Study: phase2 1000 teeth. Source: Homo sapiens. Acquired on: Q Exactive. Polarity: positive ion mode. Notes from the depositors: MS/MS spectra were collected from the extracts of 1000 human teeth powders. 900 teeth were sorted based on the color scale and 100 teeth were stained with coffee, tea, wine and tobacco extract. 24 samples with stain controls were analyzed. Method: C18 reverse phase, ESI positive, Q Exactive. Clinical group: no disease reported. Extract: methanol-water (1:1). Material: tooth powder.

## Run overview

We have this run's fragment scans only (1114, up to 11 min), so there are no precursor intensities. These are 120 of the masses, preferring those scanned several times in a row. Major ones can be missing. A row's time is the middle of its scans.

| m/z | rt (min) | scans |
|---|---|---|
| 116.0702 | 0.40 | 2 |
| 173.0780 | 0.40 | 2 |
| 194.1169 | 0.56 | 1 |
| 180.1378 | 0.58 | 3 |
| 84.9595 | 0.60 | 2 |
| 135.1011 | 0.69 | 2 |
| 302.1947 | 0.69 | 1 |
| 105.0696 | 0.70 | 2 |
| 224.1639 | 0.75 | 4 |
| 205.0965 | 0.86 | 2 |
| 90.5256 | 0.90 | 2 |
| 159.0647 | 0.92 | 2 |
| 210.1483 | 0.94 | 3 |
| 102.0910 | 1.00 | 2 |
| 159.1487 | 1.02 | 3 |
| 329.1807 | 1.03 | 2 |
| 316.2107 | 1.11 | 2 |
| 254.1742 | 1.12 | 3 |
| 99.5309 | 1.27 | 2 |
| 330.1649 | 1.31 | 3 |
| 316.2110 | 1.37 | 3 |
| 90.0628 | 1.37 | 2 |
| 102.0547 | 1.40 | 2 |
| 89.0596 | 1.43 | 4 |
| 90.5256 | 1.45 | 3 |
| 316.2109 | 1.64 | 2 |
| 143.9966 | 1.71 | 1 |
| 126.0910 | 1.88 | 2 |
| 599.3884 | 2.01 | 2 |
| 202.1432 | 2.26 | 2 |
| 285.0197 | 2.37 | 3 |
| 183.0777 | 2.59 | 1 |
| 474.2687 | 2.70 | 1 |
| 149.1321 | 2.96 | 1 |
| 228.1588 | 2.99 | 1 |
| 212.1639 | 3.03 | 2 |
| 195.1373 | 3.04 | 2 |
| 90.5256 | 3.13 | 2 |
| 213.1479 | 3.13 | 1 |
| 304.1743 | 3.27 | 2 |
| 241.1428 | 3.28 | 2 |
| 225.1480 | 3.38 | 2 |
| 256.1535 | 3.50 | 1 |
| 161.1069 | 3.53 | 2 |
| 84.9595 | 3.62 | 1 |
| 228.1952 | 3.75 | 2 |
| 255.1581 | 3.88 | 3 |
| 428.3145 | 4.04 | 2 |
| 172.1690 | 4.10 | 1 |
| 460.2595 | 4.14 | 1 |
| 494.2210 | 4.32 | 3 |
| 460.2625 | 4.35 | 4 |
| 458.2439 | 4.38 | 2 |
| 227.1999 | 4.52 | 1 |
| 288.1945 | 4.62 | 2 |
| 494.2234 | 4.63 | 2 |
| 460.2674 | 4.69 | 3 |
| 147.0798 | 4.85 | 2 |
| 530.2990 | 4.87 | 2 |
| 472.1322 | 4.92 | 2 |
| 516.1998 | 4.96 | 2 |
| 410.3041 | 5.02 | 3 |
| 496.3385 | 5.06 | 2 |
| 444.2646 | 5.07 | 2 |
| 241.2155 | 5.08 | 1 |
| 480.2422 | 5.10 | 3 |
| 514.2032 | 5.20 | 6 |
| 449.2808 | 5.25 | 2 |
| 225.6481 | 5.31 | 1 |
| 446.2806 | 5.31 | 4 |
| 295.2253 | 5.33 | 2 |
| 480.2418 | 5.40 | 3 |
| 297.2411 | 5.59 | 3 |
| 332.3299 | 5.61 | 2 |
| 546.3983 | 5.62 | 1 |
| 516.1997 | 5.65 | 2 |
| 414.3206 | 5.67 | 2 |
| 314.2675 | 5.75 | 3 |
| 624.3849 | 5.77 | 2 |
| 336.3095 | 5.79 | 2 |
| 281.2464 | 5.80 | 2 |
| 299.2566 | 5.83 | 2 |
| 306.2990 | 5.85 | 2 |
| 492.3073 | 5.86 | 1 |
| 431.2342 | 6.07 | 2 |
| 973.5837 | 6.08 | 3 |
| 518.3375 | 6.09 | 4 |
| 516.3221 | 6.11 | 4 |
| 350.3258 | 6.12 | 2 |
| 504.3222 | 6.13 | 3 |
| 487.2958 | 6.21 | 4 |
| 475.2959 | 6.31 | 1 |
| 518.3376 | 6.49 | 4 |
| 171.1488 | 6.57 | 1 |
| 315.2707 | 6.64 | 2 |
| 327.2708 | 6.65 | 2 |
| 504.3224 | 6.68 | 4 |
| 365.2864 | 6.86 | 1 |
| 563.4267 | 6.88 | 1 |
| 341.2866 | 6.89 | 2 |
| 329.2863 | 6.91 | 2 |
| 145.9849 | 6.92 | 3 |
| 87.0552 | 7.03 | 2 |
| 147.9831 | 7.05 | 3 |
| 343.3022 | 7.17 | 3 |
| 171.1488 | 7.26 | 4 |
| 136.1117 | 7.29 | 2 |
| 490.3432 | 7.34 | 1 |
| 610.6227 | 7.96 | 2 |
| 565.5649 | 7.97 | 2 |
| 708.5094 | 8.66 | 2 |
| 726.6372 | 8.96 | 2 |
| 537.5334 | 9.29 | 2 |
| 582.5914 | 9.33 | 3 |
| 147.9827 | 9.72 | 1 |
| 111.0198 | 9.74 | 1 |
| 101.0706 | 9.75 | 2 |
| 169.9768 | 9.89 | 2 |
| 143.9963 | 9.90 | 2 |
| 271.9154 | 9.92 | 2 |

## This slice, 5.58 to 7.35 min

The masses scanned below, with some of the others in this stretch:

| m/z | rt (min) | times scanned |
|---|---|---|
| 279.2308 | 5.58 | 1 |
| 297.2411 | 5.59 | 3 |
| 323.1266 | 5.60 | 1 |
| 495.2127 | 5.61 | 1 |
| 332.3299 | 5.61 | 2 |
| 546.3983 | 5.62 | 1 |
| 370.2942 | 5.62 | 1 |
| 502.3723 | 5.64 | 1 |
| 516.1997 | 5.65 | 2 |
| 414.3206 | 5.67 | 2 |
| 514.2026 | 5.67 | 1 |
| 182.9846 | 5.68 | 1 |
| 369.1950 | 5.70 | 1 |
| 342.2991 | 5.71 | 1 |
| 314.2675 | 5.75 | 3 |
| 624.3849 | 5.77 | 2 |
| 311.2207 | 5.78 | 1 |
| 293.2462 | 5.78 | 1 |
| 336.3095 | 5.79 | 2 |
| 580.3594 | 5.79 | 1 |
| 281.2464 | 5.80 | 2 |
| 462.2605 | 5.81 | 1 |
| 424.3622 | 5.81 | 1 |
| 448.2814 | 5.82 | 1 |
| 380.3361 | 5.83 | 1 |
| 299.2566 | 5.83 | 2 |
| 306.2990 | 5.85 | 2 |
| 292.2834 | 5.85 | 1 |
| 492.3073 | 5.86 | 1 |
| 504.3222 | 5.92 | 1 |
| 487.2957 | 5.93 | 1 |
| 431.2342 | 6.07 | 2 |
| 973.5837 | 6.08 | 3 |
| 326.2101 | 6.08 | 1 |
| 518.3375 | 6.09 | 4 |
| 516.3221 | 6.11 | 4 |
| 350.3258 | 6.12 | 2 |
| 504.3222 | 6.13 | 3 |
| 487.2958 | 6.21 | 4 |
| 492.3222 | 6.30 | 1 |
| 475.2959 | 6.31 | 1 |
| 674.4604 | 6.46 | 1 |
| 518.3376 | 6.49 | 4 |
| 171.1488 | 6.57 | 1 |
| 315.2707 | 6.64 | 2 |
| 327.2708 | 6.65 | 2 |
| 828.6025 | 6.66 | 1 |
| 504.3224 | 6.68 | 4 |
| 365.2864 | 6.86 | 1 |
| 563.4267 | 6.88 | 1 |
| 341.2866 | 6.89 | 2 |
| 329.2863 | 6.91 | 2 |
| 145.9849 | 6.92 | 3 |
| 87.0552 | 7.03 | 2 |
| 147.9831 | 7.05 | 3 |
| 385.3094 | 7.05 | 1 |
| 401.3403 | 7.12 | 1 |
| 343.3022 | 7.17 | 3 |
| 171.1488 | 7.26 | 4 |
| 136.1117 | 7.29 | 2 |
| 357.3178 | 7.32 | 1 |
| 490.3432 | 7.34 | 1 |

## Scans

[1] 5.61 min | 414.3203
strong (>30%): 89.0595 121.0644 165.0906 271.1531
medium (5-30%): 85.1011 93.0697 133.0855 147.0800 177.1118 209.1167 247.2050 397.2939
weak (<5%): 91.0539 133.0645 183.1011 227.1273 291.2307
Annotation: C23H44NO5+; most likely C23H40O5 as [M+NH4]+. No structure assigned. Confidence 1.00.
Annotated peaks: 85.1011: C6H13+ | 93.0697: C7H9+ | 121.0644: C8H9O+ | 133.0645: C9H9O+ | 147.0800: C10H11O+ | 165.0906: C10H13O2+ | 209.1167: C12H17O3+ | 271.1531: C14H23O5+ (loss of C9H21N) | 397.2939: C23H41O5+ (loss of NH3)

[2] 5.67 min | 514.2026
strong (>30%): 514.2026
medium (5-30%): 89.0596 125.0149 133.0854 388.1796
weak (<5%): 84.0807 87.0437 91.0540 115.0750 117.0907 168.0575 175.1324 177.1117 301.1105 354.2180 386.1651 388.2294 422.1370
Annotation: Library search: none. No formula scored well. Small ions: 91.0540 C7H7+, 89.0596 C4H9O2+, 87.0437 C4H7O2+. Possible markers: 91.0540 (benzyl or tropylium), 89.0596 (polyethylene glycol unit).

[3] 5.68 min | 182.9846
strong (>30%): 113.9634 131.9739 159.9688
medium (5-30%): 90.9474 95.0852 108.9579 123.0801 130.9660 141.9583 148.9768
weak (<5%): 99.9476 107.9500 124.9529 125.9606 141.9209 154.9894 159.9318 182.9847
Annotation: Likely inorganic or metal-containing ion. Confidence 0.80.

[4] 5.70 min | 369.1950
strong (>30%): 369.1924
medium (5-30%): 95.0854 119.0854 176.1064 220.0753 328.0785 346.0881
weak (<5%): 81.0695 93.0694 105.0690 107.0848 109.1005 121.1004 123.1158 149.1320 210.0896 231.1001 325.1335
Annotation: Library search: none. No formula scored well. Small ions: 149.1320 C11H17+, 123.1158 C9H15+, 121.1004 C9H13+, 119.0854 C9H11+, 109.1005 C8H13+, 107.0848 C8H11+, 105.0690 C8H9+, 95.0854 C7H11+, 93.0694 C7H9+, 81.0695 C6H9+.

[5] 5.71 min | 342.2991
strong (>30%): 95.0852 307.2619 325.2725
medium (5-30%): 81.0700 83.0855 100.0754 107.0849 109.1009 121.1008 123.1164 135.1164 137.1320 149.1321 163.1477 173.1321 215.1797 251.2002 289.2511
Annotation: Tentatively the lipid FA 20:2;O (C20H36O3, [M+NH4]+). Confidence 0.50.
Annotated peaks: 81.0700: C6H9+ | 83.0855: C6H11+ | 95.0852: C7H11+ | 107.0849: C8H11+ | 109.1009: C8H13+ | 121.1008: C9H13+ | 123.1164: C9H15+ | 135.1164: C10H15+ | 137.1320: C10H17+ | 149.1321: C11H17+ | 163.1477: C12H19+ | 173.1321: C13H17+ | 289.2511: C20H33O+ (loss of 2 H2O + NH3) | 307.2619: C20H35O2+ (loss of H2O + NH3) | 325.2725: C20H37O3+ (loss of NH3)

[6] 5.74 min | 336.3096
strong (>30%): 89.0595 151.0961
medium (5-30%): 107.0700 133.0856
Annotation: [M+NH4]+ of C18H38O4; probably Triethylene Glycol Monododecyl Ether, CCCCCCCCCCCCOCCOCCOCCO or a near isomer. Confidence 0.77. Class: Organooxygen compounds.
Annotated peaks: 107.0700: C4H11O3+ | 151.0961: C6H15O4+ (loss of C12H27N)

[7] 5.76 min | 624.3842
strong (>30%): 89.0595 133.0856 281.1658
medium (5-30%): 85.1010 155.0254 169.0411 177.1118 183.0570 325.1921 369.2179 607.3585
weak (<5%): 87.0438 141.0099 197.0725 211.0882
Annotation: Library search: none. Formula candidates: C30H59NO10P+ 0.77. Under C30H59NO10P+: peaks explained: 607.3585 C30H56O10P+, 325.1921 C18H30O3P+, 177.1118 C8H17O4+, 133.0856 C6H13O3+, 89.0595 C4H9O2+, 85.1010 C6H13+.

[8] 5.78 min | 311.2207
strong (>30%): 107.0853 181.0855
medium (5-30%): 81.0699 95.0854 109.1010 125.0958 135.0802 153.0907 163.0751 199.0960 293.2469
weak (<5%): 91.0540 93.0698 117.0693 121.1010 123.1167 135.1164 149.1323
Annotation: C18H31O4+; most likely C18H30O4 as [M+H]+. No structure assigned. Confidence 0.85.
Structure candidates for C18H30O4 [M+H]+, most likely first: CC(C)COC(=O)C1=C(C(=O)OCC(C)C)C(C)CCC1C, p=0.09 | CC(C(=O)OCC(C)C)=C(C(=O)OCC(C)C)C1CCCC1, p=0.07 | dibutyl 3,6-dimethylcyclohexene-1,2-dicarboxylate, CCCCOC(=O)C1=C(C(=O)OCCCC)C(C)CCC1C, p=0.06 | CC1=CCC(C(=O)OCC(C)C)C(C(=O)OCC(C)C)C1C, p=0.05 | CC1=CC(C)C(C(=O)OCC(C)C)C(C(=O)OCC(C)C)C1, p=0.04 | not listed, p=0.69
Annotated peaks: 81.0699: C6H9+ | 91.0540: C7H7+ | 95.0854: C7H11+ | 107.0853: C8H11+ | 109.1010: C8H13+ | 123.1167: C9H15+ (loss of C9H16O4) | 125.0958: C8H13O+ (loss of C10H18O3) | 135.0802: C9H11O+ (loss of C9H20O3) | 153.0907: C9H13O2+ (loss of C9H18O2) | 163.0751: C10H11O2+ | 181.0855: C10H13O3+ (loss of C8H18O) | 199.0960: C10H15O4+ (loss of C8H16)

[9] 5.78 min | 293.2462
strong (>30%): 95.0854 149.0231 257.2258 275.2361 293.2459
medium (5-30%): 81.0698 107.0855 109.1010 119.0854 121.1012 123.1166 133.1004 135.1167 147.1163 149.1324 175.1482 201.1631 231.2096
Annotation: C19H33O2+; most likely C19H32O2 as [M+H]+. No structure assigned. Confidence 0.87.
Annotated peaks: 81.0698: C6H9+ | 95.0854: C7H11+ (loss of C12H22O2) | 107.0855: C8H11+ (loss of C11H22O2) | 109.1010: C8H13+ (loss of C11H20O2) | 119.0854: C9H11+ (loss of C10H22O2) | 121.1012: C9H13+ (loss of C10H20O2) | 123.1166: C9H15+ (loss of C10H18O2) | 133.1004: C10H13+ (loss of C9H20O2) | 135.1167: C10H15+ (loss of C9H18O2) | 147.1163: C11H15+ (loss of C8H18O2) | 149.1324: C11H17+ (loss of C8H16O2) | 175.1482: C13H19+ (loss of C6H14O2) | 231.2096: C17H27+ (loss of C2H6O2) | 257.2258: C19H29+ (loss of 2 H2O) | 275.2361: C19H31O+ (loss of H2O) | 293.2459: precursor

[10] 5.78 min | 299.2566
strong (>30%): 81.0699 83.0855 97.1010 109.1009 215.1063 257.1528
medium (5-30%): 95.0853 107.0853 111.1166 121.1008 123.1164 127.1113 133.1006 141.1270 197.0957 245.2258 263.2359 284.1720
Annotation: C18H35O3+; most likely C18H34O3 as [M+H]+. No structure assigned. Confidence 0.75.
Annotated peaks: 81.0699: C6H9+ | 83.0855: C6H11+ | 95.0853: C7H11+ | 97.1010: C7H13+ | 107.0853: C8H11+ | 109.1009: C8H13+ (loss of C10H22O3) | 111.1166: C8H15+ (loss of C10H20O3) | 121.1008: C9H13+ | 123.1164: C9H15+ (loss of C9H20O3) | 127.1113: C8H15O+ (loss of C10H20O2) | 133.1006: C10H13+ | 141.1270: C9H17O+ (loss of C9H18O2) | 245.2258: C18H29+ (loss of 3 H2O) | 263.2359: C18H31O+ (loss of 2 H2O)

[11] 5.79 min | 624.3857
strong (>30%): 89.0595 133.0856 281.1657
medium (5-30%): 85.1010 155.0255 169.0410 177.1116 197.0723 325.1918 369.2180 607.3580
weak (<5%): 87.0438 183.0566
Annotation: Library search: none. Formula candidates: C30H59NO10P+ 0.77. Under C30H59NO10P+: fragment formulas: 607.3580 C30H56O10P+, 325.1918 C18H30O3P+, 177.1116 C8H17O4+, 133.0856 C6H13O3+, 89.0595 C4H9O2+, 85.1010 C6H13+.

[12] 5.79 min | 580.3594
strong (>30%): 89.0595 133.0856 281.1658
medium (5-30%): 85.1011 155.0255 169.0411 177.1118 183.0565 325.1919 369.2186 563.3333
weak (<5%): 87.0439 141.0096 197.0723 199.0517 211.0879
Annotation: C29H55ClNO8+; most likely C29H51ClO8 as [M+NH4]+. No structure assigned. Confidence 0.79.
Structure candidates for C29H51ClO8 [M+NH4]+, most likely first: CCCCCCCCCc1ccc(OCCOCCOCCOCCOCCOCCOCCO)c(Cl)c1 (in silico), p=0.16 | not listed, p=0.84
Annotated peaks: 85.1011: C6H13+ | 155.0255: C8H8ClO+ | 169.0411: C9H10ClO+ | 183.0565: C10H12ClO+ | 281.1658: C17H26ClO+ | 563.3333: C29H52ClO8+ (loss of NH3)

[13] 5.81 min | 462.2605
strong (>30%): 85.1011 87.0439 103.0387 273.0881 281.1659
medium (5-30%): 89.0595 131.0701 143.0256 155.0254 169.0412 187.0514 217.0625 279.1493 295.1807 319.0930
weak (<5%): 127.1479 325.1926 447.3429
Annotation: Ion formula probably C23H41ClNO6+. Confidence 0.56.
Structure candidates for C23H37ClO6 [M+NH4]+, most likely first: CCCCCCC(C)(C)c1ccc(OCCOCCOCCOCC(=O)O)c(Cl)c1 (in silico), p=0.11 | not listed, p=0.89
Annotated peaks: 85.1011: C6H13+ | 87.0439: C4H7O2+ | 103.0387: C4H7O3+ | 127.1479: C9H19+ | 131.0701: C6H11O3+ | 143.0256: C7H8ClO+ | 155.0254: C8H8ClO+ | 169.0412: C9H10ClO+ | 187.0514: C9H12ClO2+ | 217.0625: C10H14ClO3+ | 273.0881: C13H18ClO4+ (loss of C10H23NO2) | 281.1659: C17H26ClO+ (loss of C6H15NO5) | 295.1807: C18H28ClO+ (loss of C5H13NO5) | 319.0930: C14H20ClO6+ (loss of C9H21N) | 325.1926: C19H30ClO2+ (loss of C4H11NO4)

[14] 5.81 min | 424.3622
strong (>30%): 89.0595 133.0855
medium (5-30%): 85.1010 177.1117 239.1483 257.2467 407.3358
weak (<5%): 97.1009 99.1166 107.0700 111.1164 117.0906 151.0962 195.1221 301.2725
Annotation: [M+NH4]+ of C22H46O6; probably Laureth-5, CCCCCCCCCCCCOCCOCCOCCOCCOCCO or a near isomer. Confidence 0.82. Class: Organooxygen compounds.
Annotated peaks: 85.1010: C6H13+ | 97.1009: C7H13+ | 151.0962: C6H15O4+ | 239.1483: C10H23O6+ (loss of C12H27N) | 407.3358: C22H47O6+ (loss of NH3)

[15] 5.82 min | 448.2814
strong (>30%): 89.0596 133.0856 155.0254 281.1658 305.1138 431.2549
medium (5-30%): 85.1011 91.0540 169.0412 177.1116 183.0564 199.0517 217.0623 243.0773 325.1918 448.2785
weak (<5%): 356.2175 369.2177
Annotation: C23H43ClNO5+; most likely C23H39ClO5 as [M+NH4]+. No structure assigned. Confidence 0.74.
Annotated peaks: 85.1011: C6H13+ | 91.0540: C7H7+ | 155.0254: C8H8ClO+ | 169.0412: C9H10ClO+ | 183.0564: C10H12ClO+ | 199.0517: C10H12ClO2+ | 217.0623: C10H14ClO3+ | 243.0773: C12H16ClO3+ | 305.1138: C14H22ClO5+ (loss of C9H21N) | 356.2175: C16H35ClNO5+ (loss of C7H8) | 369.2177: C21H34ClO3+ | 431.2549: C23H40ClO5+ (loss of NH3) | 448.2785: precursor

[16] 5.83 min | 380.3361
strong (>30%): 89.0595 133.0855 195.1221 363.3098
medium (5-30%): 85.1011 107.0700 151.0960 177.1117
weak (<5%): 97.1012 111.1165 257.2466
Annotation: [M+NH4]+ of C20H42O5; probably 3,6,9,12-Tetraoxatetracosan-1-ol, CCCCCCCCCCCCOCCOCCOCCOCCO or a near isomer. Confidence 0.83. Class: Organooxygen compounds.
Annotated peaks: 85.1011: C6H13+ | 107.0700: C4H11O3+ | 151.0960: C6H15O4+ | 195.1221: C8H19O5+ (loss of C12H27N) | 363.3098: C20H43O5+ (loss of NH3)

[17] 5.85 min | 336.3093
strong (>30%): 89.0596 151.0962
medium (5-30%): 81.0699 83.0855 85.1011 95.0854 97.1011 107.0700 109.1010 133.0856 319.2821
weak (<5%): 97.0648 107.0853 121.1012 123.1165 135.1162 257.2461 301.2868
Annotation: [M+NH4]+ of C18H38O4; probably Triethylene Glycol Monododecyl Ether, CCCCCCCCCCCCOCCOCCOCCO or a near isomer. Confidence 0.71. Class: Organooxygen compounds.
Annotated peaks: 81.0699: C6H9+ | 83.0855: C6H11+ | 85.1011: C6H13+ | 95.0854: C7H11+ | 97.1011: C7H13+ | 107.0700: C4H11O3+ | 109.1010: C8H13+ | 123.1165: C9H15+ | 151.0962: C6H15O4+ (loss of C12H27N) | 319.2821: C18H39O4+ (loss of NH3)

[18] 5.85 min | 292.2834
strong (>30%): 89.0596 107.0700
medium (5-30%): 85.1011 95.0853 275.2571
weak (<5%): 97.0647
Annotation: Tentatively 2-(2-dodecoxyethoxy)ethanol, CCCCCCCCCCCCOCCOCCO or a related isomer (C16H34O3, [M+NH4]+). Confidence 0.54. Class: Organooxygen compounds.
Annotated peaks: 85.1011: C6H13+ | 95.0853: C7H11+ | 107.0700: C4H11O3+ (loss of C12H27N) | 275.2571: C16H35O3+ (loss of NH3)

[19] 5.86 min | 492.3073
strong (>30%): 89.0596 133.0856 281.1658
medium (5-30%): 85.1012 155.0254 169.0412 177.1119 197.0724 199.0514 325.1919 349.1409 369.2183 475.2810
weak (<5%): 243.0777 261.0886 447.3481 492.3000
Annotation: C25H47ClNO6+; most likely C25H43ClO6 as [M+NH4]+. No structure assigned. Confidence 0.89.
Structure candidates for C25H43ClO6 [M+NH4]+, most likely first: CCCCCCCCCc1ccc(OCCOCCOCCOCCOCCO)c(Cl)c1 (in silico), p=0.13 | CCCCCCC(C)(C)c1ccc(OCCOCCOCCOCCOCCO)c(Cl)c1 (in silico), p=0.05 | not listed, p=0.82
Annotated peaks: 85.1012: C6H13+ | 155.0254: C8H8ClO+ | 169.0412: C9H10ClO+ | 197.0724: C11H14ClO+ | 199.0514: C10H12ClO2+ | 261.0886: C12H18ClO4+ | 349.1409: C16H26ClO6+ (loss of C9H21N) | 475.2810: C25H44ClO6+ (loss of NH3)

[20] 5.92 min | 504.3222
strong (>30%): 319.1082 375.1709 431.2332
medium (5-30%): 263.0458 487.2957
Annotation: [M+NH4]+ of C29H43O4P; best candidate, uncertain: CC(C)(C)c1cc2c(c(C(C)(C)C)c1)OP(=O)(O)Oc1c(cc(C(C)(C)C)cc1C(C)(C)C)C2. Confidence 0.63.
Structure candidates for C29H43O4P [M+NH4]+, most likely first: CC(C)(C)c1cc2c(c(C(C)(C)C)c1)OP(=O)(O)Oc1c(cc(C(C)(C)C)cc1C(C)(C)C)C2, p=0.63 | not listed, p=0.37
Annotated peaks: 263.0458: C13H12O4P+ | 319.1082: C17H20O4P+ (loss of C12H27N) | 375.1709: C21H28O4P+ (loss of C8H19N) | 431.2332: C25H36O4P+ (loss of C4H11N) | 487.2957: C29H44O4P+ (loss of NH3)

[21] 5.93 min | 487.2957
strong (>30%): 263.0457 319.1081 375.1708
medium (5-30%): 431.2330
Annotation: Appears at about the same time as scan 20, and the two masses fit one molecule, C29H43O4P, as [M+NH4]+ there and [M+H]+ here. [M+H]+ of C29H43O4P; best candidate, uncertain: CC(C)(C)c1cc2c(c(C(C)(C)C)c1)OP(=O)(O)Oc1c(cc(C(C)(C)C)cc1C(C)(C)C)C2. Confidence 0.54. Class: Organic phosphoric acids and derivatives.
Structure candidates for C29H43O4P [M+H]+, most likely first: CC(C)(C)c1cc2c(c(C(C)(C)C)c1)OP(=O)(O)Oc1c(cc(C(C)(C)C)cc1C(C)(C)C)C2, p=0.54 | CC(C)(C)c1ccc2c(C(C)(C)C)c1Cc1c(C(C)(C)C)ccc(c1C(C)(C)C)OP(=O)(O)O2, p=0.04 | COP1(=O)Oc2c(cc(C(C)(C)C)cc2C(C)(C)C)-c2cc(C(C)(C)C)cc(C(C)(C)C)c2O1, p=0.04 | CC(C)(C)c1cc2c(c(C(C)(C)C)c1)Cc1c(cc(C(C)(C)C)cc1C(C)(C)C)OP(=O)(O)O2, p=0.04 | not listed, p=0.34
Annotated peaks: 263.0457: C13H12O4P+ | 319.1081: C17H20O4P+ (loss of C12H24) | 375.1708: C21H28O4P+ (loss of C8H16) | 431.2330: C25H36O4P+ (loss of C4H8)

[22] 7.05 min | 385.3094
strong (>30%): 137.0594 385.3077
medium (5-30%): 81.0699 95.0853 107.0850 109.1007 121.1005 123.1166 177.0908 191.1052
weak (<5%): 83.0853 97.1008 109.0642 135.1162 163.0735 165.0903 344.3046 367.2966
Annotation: Ion formula C26H41O2+; adduct and structure open. Confidence 0.99.
Annotated peaks: 81.0699: C6H9+ | 83.0853: C6H11+ | 95.0853: C7H11+ | 97.1008: C7H13+ | 107.0850: C8H11+ | 109.0642: C7H9O+ | 109.1007: C8H13+ | 121.1005: C9H13+ | 123.1166: C9H15+ | 135.1162: C10H15+ | 137.0594: C8H9O2+ | 165.0903: C10H13O2+ | 177.0908: C11H13O2+ | 191.1052: C12H15O2+ (loss of C14H26) | 367.2966: C26H39O+ (loss of H2O) | 385.3077: precursor

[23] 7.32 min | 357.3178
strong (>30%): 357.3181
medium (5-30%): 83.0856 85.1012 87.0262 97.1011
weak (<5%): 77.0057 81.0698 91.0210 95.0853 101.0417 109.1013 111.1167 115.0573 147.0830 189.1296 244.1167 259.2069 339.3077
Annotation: Ion formula probably C22H45OS+. Confidence 0.59.
Annotated peaks: 77.0057: C2H5OS+ | 81.0698: C6H9+ | 83.0856: C6H11+ | 85.1012: C6H13+ | 87.0262: C4H7S+ | 91.0210: C3H7OS+ | 95.0853: C7H11+ | 97.1011: C7H13+ | 101.0417: C5H9S+ | 109.1013: C8H13+ | 111.1167: C8H15+ | 115.0573: C6H11S+ | 147.0830: C7H15OS+ | 189.1296: C10H21OS+ (loss of C12H24) | 259.2069: C15H31OS+ (loss of C7H14) | 339.3077: C22H43S+ (loss of H2O) | 357.3181: precursor

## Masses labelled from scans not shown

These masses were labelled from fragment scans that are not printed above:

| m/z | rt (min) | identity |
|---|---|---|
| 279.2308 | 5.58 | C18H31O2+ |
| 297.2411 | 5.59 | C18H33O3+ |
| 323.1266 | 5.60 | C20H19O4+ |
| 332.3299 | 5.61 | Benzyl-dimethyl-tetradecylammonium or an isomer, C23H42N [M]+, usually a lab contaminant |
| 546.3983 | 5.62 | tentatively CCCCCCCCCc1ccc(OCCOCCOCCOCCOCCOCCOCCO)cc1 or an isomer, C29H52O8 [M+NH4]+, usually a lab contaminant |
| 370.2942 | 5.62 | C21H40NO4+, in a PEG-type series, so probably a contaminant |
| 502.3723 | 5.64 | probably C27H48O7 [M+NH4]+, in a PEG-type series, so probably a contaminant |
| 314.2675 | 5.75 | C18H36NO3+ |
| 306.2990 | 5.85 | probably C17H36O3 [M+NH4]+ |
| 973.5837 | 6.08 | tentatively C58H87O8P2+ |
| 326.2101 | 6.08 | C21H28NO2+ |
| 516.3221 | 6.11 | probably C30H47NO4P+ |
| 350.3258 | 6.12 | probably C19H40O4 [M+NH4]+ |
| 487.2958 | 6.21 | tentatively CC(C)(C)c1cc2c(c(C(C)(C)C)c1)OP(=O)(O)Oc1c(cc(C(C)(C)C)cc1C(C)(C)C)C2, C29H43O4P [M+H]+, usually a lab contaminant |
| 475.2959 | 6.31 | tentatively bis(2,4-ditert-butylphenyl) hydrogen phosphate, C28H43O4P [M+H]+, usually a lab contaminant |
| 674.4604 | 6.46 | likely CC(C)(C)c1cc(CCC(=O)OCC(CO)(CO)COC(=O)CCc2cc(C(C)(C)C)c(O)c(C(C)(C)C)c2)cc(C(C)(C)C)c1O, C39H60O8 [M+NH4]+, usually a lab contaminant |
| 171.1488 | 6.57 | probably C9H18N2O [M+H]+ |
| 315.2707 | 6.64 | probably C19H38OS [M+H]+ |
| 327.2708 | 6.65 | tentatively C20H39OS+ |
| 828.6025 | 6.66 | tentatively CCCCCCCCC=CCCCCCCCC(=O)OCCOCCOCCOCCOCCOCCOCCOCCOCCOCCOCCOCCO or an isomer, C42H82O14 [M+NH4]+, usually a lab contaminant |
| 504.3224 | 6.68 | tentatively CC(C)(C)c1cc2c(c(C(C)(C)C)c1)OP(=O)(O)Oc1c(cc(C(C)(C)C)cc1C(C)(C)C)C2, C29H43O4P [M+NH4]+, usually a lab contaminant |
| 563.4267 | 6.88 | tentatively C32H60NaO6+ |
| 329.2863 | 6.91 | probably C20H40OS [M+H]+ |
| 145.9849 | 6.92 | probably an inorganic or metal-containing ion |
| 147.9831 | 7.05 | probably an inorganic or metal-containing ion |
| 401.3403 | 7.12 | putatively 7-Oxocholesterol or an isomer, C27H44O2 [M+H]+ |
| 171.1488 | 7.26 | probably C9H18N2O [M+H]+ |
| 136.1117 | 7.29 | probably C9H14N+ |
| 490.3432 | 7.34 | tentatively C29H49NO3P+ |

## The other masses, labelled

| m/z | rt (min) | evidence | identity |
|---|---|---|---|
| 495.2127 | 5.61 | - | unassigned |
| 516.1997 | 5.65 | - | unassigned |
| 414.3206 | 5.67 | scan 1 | probably C23H40O5 [M+NH4]+, in a PEG-type series, so probably a contaminant |
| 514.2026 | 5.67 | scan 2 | unassigned |
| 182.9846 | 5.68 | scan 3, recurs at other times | probably an inorganic or metal-containing ion (perhaps background, or a peak's tail) |
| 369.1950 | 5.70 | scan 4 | unassigned |
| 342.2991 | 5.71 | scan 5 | tentatively FA 20:2;O, C20H36O3 [M+NH4]+ |
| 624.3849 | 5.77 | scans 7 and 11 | unassigned |
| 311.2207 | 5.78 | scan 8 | probably C18H30O4 [M+H]+ |
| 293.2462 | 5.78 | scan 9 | probably C19H32O2 [M+H]+ |
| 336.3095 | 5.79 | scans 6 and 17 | likely Triethylene Glycol Monododecyl Ether or an isomer, C18H38O4 [M+NH4]+, usually a lab contaminant |
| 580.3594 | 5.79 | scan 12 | probably C29H51ClO8 [M+NH4]+ |
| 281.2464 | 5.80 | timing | probably [M+H-H2O]+ of the molecule that gives 299.2566 (C18H34O3) |
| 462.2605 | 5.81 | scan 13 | tentatively C23H41ClNO6+ |
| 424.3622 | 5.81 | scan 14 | likely Laureth-5 or an isomer, C22H46O6 [M+NH4]+, usually a lab contaminant |
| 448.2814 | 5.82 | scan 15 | probably C23H39ClO5 [M+NH4]+ |
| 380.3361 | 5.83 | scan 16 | likely 3,6,9,12-Tetraoxatetracosan-1-ol or an isomer, C20H42O5 [M+NH4]+, usually a lab contaminant |
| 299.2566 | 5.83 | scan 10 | probably C18H34O3 [M+H]+ |
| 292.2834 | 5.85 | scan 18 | tentatively 2-(2-dodecoxyethoxy)ethanol or an isomer, C16H34O3 [M+NH4]+, usually a lab contaminant |
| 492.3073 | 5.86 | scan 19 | probably C25H43ClO6 [M+NH4]+ |
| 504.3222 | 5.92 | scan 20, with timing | probably [M+NH4]+ of the molecule that gives 487.2957 (C29H43O4P), usually a lab contaminant |
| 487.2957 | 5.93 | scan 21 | tentatively CC(C)(C)c1cc2c(c(C(C)(C)C)c1)OP(=O)(O)Oc1c(cc(C(C)(C)C)cc1C(C)(C)C)C2, C29H43O4P [M+H]+, usually a lab contaminant |
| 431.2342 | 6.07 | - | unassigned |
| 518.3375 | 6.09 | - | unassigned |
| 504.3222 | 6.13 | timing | probably [M+NH4]+ of the molecule that gives 487.2958 (C29H43O4P), usually a lab contaminant |
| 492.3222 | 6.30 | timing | probably [M+NH4]+ of the molecule that gives 475.2959 (C28H43O4P), usually a lab contaminant |
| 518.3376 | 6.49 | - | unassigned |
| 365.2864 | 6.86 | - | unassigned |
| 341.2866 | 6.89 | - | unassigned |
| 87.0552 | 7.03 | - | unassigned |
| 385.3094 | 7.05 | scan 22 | C26H41O2+ |
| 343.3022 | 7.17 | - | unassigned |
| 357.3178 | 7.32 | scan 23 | tentatively C22H45OS+ |

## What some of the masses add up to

- At 5.83 min, 2 masses probably come from one molecule, C18H34O3: 299.2566 [M+H]+ and 281.2464 [M+H-H2O]+.
- At 5.93 min, 2 masses probably come from one molecule, tentatively CC(C)(C)c1cc2c(c(C(C)(C)C)c1)OP(=O)(O)Oc1c(cc(C(C)(C)C)cc1C(C)(C)C)C2 (C29H43O4P), usually a lab contaminant: 487.2957 [M+H]+ and 504.3222 [M+NH4]+.
- At 6.21 min, 2 masses probably come from one molecule, tentatively CC(C)(C)c1cc2c(c(C(C)(C)C)c1)OP(=O)(O)Oc1c(cc(C(C)(C)C)cc1C(C)(C)C)C2 (C29H43O4P), usually a lab contaminant: 487.2958 [M+H]+ and 504.3222 [M+NH4]+.
- At 6.31 min, 2 masses probably come from one molecule, tentatively bis(2,4-ditert-butylphenyl) hydrogen phosphate (C28H43O4P), usually a lab contaminant: 475.2959 [M+H]+ and 492.3222 [M+NH4]+.